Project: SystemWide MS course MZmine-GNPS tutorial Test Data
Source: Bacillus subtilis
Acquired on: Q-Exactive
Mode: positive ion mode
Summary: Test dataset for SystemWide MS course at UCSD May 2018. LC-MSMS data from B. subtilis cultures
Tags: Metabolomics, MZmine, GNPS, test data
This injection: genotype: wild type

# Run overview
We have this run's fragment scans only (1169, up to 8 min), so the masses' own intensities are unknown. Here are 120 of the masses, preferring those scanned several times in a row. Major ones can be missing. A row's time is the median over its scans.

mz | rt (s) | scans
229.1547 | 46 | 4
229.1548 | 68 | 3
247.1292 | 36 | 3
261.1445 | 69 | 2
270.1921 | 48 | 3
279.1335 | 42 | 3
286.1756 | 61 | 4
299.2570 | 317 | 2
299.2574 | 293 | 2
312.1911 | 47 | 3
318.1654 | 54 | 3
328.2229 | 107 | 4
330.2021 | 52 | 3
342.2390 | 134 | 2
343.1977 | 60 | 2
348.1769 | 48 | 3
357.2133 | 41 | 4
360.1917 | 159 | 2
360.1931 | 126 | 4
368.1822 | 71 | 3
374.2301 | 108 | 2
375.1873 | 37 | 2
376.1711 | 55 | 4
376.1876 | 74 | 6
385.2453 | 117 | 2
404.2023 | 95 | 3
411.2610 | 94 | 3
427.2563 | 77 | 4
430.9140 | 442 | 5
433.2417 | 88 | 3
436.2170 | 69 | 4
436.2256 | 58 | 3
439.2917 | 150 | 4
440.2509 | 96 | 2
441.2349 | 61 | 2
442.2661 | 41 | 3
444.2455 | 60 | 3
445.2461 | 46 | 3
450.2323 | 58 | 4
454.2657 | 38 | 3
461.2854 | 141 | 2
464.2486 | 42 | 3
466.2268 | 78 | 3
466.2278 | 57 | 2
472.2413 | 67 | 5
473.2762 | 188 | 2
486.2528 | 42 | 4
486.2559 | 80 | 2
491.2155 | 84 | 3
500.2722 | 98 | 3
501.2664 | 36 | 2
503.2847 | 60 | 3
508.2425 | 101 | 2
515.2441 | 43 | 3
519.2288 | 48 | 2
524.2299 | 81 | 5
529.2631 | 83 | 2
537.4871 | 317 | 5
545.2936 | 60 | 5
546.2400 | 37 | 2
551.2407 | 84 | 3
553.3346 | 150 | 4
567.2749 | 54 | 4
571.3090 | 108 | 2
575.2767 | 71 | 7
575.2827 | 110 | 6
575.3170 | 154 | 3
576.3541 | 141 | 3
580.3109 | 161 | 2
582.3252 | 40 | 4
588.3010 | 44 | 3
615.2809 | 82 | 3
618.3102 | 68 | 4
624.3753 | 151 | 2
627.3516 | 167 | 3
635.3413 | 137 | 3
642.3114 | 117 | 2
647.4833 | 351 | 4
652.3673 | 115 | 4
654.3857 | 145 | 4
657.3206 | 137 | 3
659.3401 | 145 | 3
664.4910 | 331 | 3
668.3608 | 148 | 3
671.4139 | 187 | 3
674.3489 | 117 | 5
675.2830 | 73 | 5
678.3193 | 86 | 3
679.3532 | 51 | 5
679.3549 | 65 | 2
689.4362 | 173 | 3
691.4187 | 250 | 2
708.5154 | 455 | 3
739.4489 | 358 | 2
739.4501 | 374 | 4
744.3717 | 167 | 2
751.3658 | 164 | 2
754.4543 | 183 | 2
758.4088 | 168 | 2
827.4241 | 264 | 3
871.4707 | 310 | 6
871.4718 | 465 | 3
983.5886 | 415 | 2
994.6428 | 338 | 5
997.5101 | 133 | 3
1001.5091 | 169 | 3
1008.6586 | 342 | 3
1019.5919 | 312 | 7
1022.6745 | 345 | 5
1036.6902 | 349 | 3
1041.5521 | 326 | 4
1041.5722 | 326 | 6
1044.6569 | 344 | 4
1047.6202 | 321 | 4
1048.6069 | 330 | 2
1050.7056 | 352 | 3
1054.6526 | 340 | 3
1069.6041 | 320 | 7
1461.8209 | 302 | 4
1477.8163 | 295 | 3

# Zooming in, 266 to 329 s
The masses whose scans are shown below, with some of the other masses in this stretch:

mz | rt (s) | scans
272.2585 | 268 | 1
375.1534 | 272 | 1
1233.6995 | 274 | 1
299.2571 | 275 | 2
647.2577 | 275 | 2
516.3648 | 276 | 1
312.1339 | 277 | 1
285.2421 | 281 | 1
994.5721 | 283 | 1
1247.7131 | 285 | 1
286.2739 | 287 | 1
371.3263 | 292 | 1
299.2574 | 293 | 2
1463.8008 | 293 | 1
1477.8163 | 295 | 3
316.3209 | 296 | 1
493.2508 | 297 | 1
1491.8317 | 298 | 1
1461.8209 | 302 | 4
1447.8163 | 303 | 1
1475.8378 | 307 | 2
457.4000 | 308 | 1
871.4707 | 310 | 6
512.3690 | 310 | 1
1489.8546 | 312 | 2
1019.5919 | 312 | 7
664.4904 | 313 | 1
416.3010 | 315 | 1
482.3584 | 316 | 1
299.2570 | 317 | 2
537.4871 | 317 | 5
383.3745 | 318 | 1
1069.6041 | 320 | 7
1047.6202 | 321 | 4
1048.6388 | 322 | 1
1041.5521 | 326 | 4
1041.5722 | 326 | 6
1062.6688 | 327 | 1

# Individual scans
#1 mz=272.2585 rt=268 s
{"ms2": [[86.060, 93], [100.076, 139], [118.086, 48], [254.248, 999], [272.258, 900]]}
C16H34NO2+; most likely C16H33NO2 as [M+H]+. No structure assigned.
Candidates for C16H33NO2 [M+H]+, with the chance of each:
CCCCCCCCCCCCN1CCOC(O)C1 (in silico): 0.11
something else: 0.89
Peaks:
86.060 = C4H8NO+
100.076 = C5H10NO+
118.086 = C5H12NO2+
254.248 = C16H32NO+ (H2O lost)
272.258 = C16H34NO2+ (precursor)

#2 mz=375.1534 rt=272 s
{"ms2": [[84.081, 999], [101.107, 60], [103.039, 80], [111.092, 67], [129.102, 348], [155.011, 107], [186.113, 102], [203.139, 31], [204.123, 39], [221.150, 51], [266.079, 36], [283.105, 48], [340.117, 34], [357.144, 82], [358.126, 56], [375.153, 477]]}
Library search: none. Tentative formulas, best first: C17H24N2NaO6+ 0.22. By mass alone: 129.102 C6H13N2O+, 111.092 C6H11N2+, 103.039 C4H7O3+, 101.107 C5H13N2+, 84.081 C5H10N+. Often a marker: 84.081 (lysine or pipecolate immonium); isomers are possible.

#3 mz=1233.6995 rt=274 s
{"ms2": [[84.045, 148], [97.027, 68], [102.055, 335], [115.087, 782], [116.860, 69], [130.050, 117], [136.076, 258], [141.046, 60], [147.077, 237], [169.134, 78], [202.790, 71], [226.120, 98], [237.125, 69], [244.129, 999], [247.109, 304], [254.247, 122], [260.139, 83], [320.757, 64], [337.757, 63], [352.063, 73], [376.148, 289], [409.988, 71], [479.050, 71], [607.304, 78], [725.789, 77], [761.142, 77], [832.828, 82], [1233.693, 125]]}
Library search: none. No confident formula. By mass alone: 169.134 C9H17N2O+, 147.077 C5H11N2O3+, 136.076 C8H10NO+, 130.050 C5H8NO3+, 115.087 C5H11N2O+, 102.055 C4H8NO2+, 84.045 C4H6NO+. Often a marker: 136.076 (tyrosine immonium); isomers are possible.

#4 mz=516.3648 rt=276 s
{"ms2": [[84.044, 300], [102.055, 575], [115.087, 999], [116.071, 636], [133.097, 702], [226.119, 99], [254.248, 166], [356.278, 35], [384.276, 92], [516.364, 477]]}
C26H50N3O7+; most likely C26H49N3O7 as [M+H]+. No structure assigned.
Peaks:
84.044 = C4H6NO+
102.055 = C4H8NO2+
115.087 = C5H11N2O+
116.071 = C5H10NO2+
133.097 = C5H13N2O2+
226.119 = C10H16N3O3+
254.248 = C16H32NO+
384.276 = C21H38NO5+
516.364 = C26H50N3O7+ (precursor)

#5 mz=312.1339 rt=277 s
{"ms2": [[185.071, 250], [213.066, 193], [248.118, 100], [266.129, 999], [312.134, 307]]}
C17H18N3O3+; most likely C17H17N3O3 as [M+H]+. No structure assigned.
Candidates for C17H17N3O3 [M+H]+, with the chance of each:
CC(C)C(NC(=O)c1cc2c(cn1)[nH]c1ccccc12)C(=O)O: 0.31
CC(C)C(NC(=O)c1nccc2c1[nH]c1ccccc12)C(=O)O (in silico): 0.09
something else: 0.60
Peaks:
185.071 = C11H9N2O+
213.066 = C12H9N2O2+ (C5H9NO lost)
248.118 = C16H14N3+ (CH2O2 + H2O lost)
266.129 = C16H16N3O+ (CH2O2 lost)
312.134 = C17H18N3O3+ (precursor)

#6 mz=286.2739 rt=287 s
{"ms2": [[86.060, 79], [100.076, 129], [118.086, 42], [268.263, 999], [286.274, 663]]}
C17H36NO2+; most likely C17H35NO2 as [M+H]+. No structure assigned.
Peaks:
86.060 = C4H8NO+
100.076 = C5H10NO+
118.086 = C5H12NO2+
268.263 = C17H34NO+ (H2O lost)
286.274 = C17H36NO2+ (precursor)

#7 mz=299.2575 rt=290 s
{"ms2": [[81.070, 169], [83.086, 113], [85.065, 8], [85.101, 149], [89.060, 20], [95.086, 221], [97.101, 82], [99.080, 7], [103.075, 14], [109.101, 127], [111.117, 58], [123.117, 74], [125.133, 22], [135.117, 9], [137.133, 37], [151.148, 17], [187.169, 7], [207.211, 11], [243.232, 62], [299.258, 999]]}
Ion formula C18H35O3+; adduct and structure open.
Peaks:
81.070 = C6H9+
83.086 = C6H11+
85.101 = C6H13+
95.086 = C7H11+
97.101 = C7H13+
103.075 = C5H11O2+
109.101 = C8H13+
111.117 = C8H15+
123.117 = C9H15+
125.133 = C9H17+
135.117 = C10H15+
137.133 = C10H17+
151.148 = C11H19+
207.211 = C15H27+ (C3H8O3 lost)
243.232 = C15H31O2+ (C3H4O lost)
299.258 = C18H35O3+ (precursor)

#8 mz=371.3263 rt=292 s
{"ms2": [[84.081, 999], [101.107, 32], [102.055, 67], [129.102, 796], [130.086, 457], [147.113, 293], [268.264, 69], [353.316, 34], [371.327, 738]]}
[M+H]+ of C21H42N2O3; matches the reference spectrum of CCCCCCCCCCCCCCC(=O)NC(CCCCN)C(=O)O. Branching and double-bond position are not determined by this spectrum.
Peaks:
84.081 = C5H10N+
101.107 = C5H13N2+
129.102 = C6H13N2O+
130.086 = C6H12NO2+
147.113 = C6H15N2O2+
268.264 = C17H34NO+
353.316 = C21H41N2O2+ (H2O lost)
371.327 = C21H43N2O3+ (precursor)

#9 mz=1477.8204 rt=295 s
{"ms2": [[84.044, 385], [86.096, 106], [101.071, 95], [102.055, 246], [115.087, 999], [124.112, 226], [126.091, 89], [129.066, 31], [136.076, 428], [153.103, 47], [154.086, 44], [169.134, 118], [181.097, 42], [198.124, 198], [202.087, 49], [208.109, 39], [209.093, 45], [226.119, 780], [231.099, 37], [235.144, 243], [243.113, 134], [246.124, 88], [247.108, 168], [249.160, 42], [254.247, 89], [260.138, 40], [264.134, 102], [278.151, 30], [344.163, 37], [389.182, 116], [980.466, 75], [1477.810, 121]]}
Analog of Plipistatin (CCCCCCCCCCCCCC(O)CC(=O)NC(CCC(=O)O)C(=O)NC(CCCN)C(=O)NC1Cc2ccc(cc2)OC(=O)C(C(C)CC)NC(=O)C(Cc2ccc(O)cc2)NC(=O)C(CCC(N)=O)NC(=O)C2CCCN2C(=O)C(C)NC(=O)C(CCC(=O)O)NC(=O)C(C(C)O)NC1=O); mass difference +14.0157, +CH2. So [M+H]+ of C73H112N12O20. Suggests one more CH2 (methylated form or homolog). The formula is firmer than the structure.
Peaks:
84.044 = C4H6NO+
86.096 = C5H12N+
101.071 = C4H9N2O+
102.055 = C4H8NO2+
115.087 = C5H11N2O+
126.091 = C7H12NO+
129.066 = C5H9N2O2+
136.076 = C8H10NO+
153.103 = C8H13N2O+
154.086 = C8H12NO2+
181.097 = C9H13N2O2+
198.124 = C9H16N3O2+
202.087 = C12H12NO2+
208.109 = C10H14N3O2+
209.093 = C10H13N2O3+
226.119 = C10H16N3O3+
231.099 = C10H11N6O+
243.113 = C14H15N2O2+
246.124 = C13H16N3O2+
247.108 = C13H15N2O3+
249.160 = C14H21N2O2+
254.247 = C16H32NO+
264.134 = C13H18N3O3+
344.163 = C19H18N7+
1477.810 = C73H113N12O20+ (precursor)

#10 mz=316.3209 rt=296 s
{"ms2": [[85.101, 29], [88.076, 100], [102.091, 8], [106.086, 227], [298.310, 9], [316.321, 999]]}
Ion formula C19H42NO2+; adduct and structure open.
Peaks:
85.101 = C6H13+
316.321 = C19H42NO2+ (precursor)

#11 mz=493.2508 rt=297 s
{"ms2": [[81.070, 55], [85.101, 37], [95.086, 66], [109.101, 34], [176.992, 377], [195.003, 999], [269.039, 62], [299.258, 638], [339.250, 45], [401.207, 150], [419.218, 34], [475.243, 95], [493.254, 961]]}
[M+Na]+ of LPG 15:0, C21H43O9P.
Peaks:
81.070 = C6H9+
95.086 = C7H11+
176.992 = C3H7NaO5P+
195.003 = C3H9NaO6P+
269.039 = C6H15NaO8P+
299.258 = C18H35O3+
339.250 = C18H36NaO4+
401.207 = C18H35NaO6P+ (C3H8O3 lost)
475.243 = C21H41NaO8P+ (H2O lost)
493.254 = C21H43NaO9P+ (precursor)

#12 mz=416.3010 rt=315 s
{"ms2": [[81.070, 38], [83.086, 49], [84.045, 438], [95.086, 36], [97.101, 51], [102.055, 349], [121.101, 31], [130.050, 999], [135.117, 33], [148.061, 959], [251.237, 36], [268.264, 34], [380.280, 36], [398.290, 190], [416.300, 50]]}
C22H42NO6+; most likely C22H41NO6 as [M+H]+. No structure assigned. Likely class: Carboxylic acids and derivatives.
Candidates for C22H41NO6 [M+H]+, with the chance of each:
CCCCCCCCCCCCCCC(O)CC(=O)NC(CCC(=O)O)C(=O)O (in silico): 0.19
something else: 0.81
Peaks:
83.086 = C6H11+
84.045 = C4H6NO+
97.101 = C7H13+
102.055 = C4H8NO2+
130.050 = C5H8NO3+
148.061 = C5H10NO4+
398.290 = C22H40NO5+ (H2O lost)
416.300 = C22H42NO6+ (precursor)

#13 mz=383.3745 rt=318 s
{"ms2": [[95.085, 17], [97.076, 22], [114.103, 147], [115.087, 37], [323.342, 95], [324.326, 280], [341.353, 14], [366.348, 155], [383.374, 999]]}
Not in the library, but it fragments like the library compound (CCCCCCCCCCCCCCCC(=O)NCCCCN=C(N)N) offset by +14.0157 = +CH2. That gives C22H46N4O ([M+H]+). Probably one more CH2 (methylated form or homolog); the site is not known.
Peaks:
95.085 = C7H11+
97.076 = C5H9N2+
114.103 = C5H12N3+
115.087 = C5H11N2O+
323.342 = C21H43N2+ (CH4N2O lost)
324.326 = C21H42NO+ (CH5N3 lost)
341.353 = C21H45N2O+ (CH2N2 lost)
366.348 = C22H44N3O+ (NH3 lost)
383.374 = C22H47N4O+ (precursor)

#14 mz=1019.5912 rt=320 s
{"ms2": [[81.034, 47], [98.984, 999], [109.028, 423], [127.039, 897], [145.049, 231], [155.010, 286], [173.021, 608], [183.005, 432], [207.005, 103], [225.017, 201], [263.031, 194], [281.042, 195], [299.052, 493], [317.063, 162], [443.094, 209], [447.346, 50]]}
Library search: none. No confident formula. By mass alone: 145.049 C6H9O4+, 127.039 C6H7O3+, 109.028 C6H5O2+.

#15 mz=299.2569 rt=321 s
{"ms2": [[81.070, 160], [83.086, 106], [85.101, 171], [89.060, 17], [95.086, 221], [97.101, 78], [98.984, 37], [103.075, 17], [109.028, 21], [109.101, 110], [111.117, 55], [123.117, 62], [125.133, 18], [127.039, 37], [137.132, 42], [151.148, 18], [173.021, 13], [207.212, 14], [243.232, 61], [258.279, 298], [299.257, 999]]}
Ion formula C18H35O3+; adduct and structure open.
Peaks:
81.070 = C6H9+
83.086 = C6H11+
85.101 = C6H13+
95.086 = C7H11+
97.101 = C7H13+
103.075 = C5H11O2+
109.101 = C8H13+
111.117 = C8H15+
123.117 = C9H15+
125.133 = C9H17+
137.132 = C10H17+
151.148 = C11H19+
207.212 = C15H27+ (C3H8O3 lost)
243.232 = C15H31O2+ (C3H4O lost)
299.257 = C18H35O3+ (precursor)

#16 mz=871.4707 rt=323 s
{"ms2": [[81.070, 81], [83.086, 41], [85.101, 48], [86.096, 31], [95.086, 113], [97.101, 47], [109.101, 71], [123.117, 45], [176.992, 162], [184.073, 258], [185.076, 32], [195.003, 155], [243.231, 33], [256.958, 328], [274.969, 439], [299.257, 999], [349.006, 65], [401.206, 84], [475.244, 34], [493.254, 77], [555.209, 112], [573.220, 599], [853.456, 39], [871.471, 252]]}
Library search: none. No confident formula. By mass alone: 109.101 C8H13+, 95.086 C7H11+, 81.070 C6H9+.

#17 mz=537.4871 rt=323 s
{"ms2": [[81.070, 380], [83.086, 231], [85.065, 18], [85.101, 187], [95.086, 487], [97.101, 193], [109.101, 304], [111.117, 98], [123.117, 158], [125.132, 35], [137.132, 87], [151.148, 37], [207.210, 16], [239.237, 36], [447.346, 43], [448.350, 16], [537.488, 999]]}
Level 4: C34H65O4+.
Peaks:
81.070 = C6H9+
83.086 = C6H11+
85.101 = C6H13+
95.086 = C7H11+
97.101 = C7H13+
109.101 = C8H13+
111.117 = C8H15+
123.117 = C9H15+
125.132 = C9H17+
137.132 = C10H17+
151.148 = C11H19+
239.237 = C16H31O+
537.488 = C34H65O4+ (precursor)

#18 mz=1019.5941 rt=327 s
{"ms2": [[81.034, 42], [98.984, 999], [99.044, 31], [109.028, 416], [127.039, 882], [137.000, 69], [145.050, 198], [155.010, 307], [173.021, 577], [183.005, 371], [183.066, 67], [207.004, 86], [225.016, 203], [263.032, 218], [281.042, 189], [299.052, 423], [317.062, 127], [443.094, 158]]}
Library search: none. No confident formula. By mass alone: 145.050 C6H9O4+, 127.039 C6H7O3+, 109.028 C6H5O2+.

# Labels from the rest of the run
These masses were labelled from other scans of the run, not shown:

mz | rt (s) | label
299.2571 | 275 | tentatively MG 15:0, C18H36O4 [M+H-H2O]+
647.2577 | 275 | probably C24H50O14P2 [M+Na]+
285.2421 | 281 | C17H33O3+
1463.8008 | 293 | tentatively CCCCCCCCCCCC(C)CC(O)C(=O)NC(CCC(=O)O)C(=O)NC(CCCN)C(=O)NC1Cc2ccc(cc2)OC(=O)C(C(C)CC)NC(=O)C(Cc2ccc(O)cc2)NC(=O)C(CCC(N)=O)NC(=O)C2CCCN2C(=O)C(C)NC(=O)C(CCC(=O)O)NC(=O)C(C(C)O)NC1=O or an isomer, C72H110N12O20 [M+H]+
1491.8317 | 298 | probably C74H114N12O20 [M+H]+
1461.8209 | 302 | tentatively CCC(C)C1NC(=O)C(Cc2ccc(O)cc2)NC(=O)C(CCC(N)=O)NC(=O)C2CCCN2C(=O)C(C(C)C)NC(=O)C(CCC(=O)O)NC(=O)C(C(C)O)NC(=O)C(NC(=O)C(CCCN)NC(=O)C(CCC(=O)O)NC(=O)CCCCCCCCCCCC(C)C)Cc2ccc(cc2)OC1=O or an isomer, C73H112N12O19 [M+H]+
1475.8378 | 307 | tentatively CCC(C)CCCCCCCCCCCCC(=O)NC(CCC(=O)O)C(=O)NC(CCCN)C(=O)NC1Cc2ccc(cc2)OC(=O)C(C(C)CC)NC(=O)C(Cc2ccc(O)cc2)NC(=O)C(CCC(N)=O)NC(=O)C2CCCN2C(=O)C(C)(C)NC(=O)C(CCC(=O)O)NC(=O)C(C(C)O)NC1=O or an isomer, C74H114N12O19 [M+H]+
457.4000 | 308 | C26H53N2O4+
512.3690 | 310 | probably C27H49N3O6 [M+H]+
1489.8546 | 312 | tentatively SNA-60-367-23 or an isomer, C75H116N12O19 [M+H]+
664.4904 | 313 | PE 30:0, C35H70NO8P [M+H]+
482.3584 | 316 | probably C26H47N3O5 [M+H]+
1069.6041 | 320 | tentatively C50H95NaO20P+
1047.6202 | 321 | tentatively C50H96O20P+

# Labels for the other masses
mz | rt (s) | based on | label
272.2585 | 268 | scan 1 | probably C16H33NO2 [M+H]+
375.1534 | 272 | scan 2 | unlabelled
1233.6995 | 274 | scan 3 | unlabelled
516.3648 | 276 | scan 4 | probably C26H49N3O7 [M+H]+
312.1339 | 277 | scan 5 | probably C17H17N3O3 [M+H]+
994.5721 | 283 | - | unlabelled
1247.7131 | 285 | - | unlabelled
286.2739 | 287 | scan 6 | probably C17H35NO2 [M+H]+
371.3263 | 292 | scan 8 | putatively CCCCCCCCCCCCCCC(=O)NC(CCCCN)C(=O)O or an isomer, C21H42N2O3 [M+H]+
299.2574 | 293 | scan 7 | C18H35O3+
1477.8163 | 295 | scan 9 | probably C73H112N12O20 [M+H]+
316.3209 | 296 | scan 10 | C19H42NO2+
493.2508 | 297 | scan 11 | LPG 15:0, C21H43O9P [M+Na]+
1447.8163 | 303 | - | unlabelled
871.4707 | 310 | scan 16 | unlabelled
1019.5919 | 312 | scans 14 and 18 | unlabelled
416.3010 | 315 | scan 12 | probably C22H41NO6 [M+H]+
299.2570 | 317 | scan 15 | C18H35O3+
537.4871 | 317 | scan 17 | C34H65O4+
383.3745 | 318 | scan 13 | probably C22H46N4O [M+H]+
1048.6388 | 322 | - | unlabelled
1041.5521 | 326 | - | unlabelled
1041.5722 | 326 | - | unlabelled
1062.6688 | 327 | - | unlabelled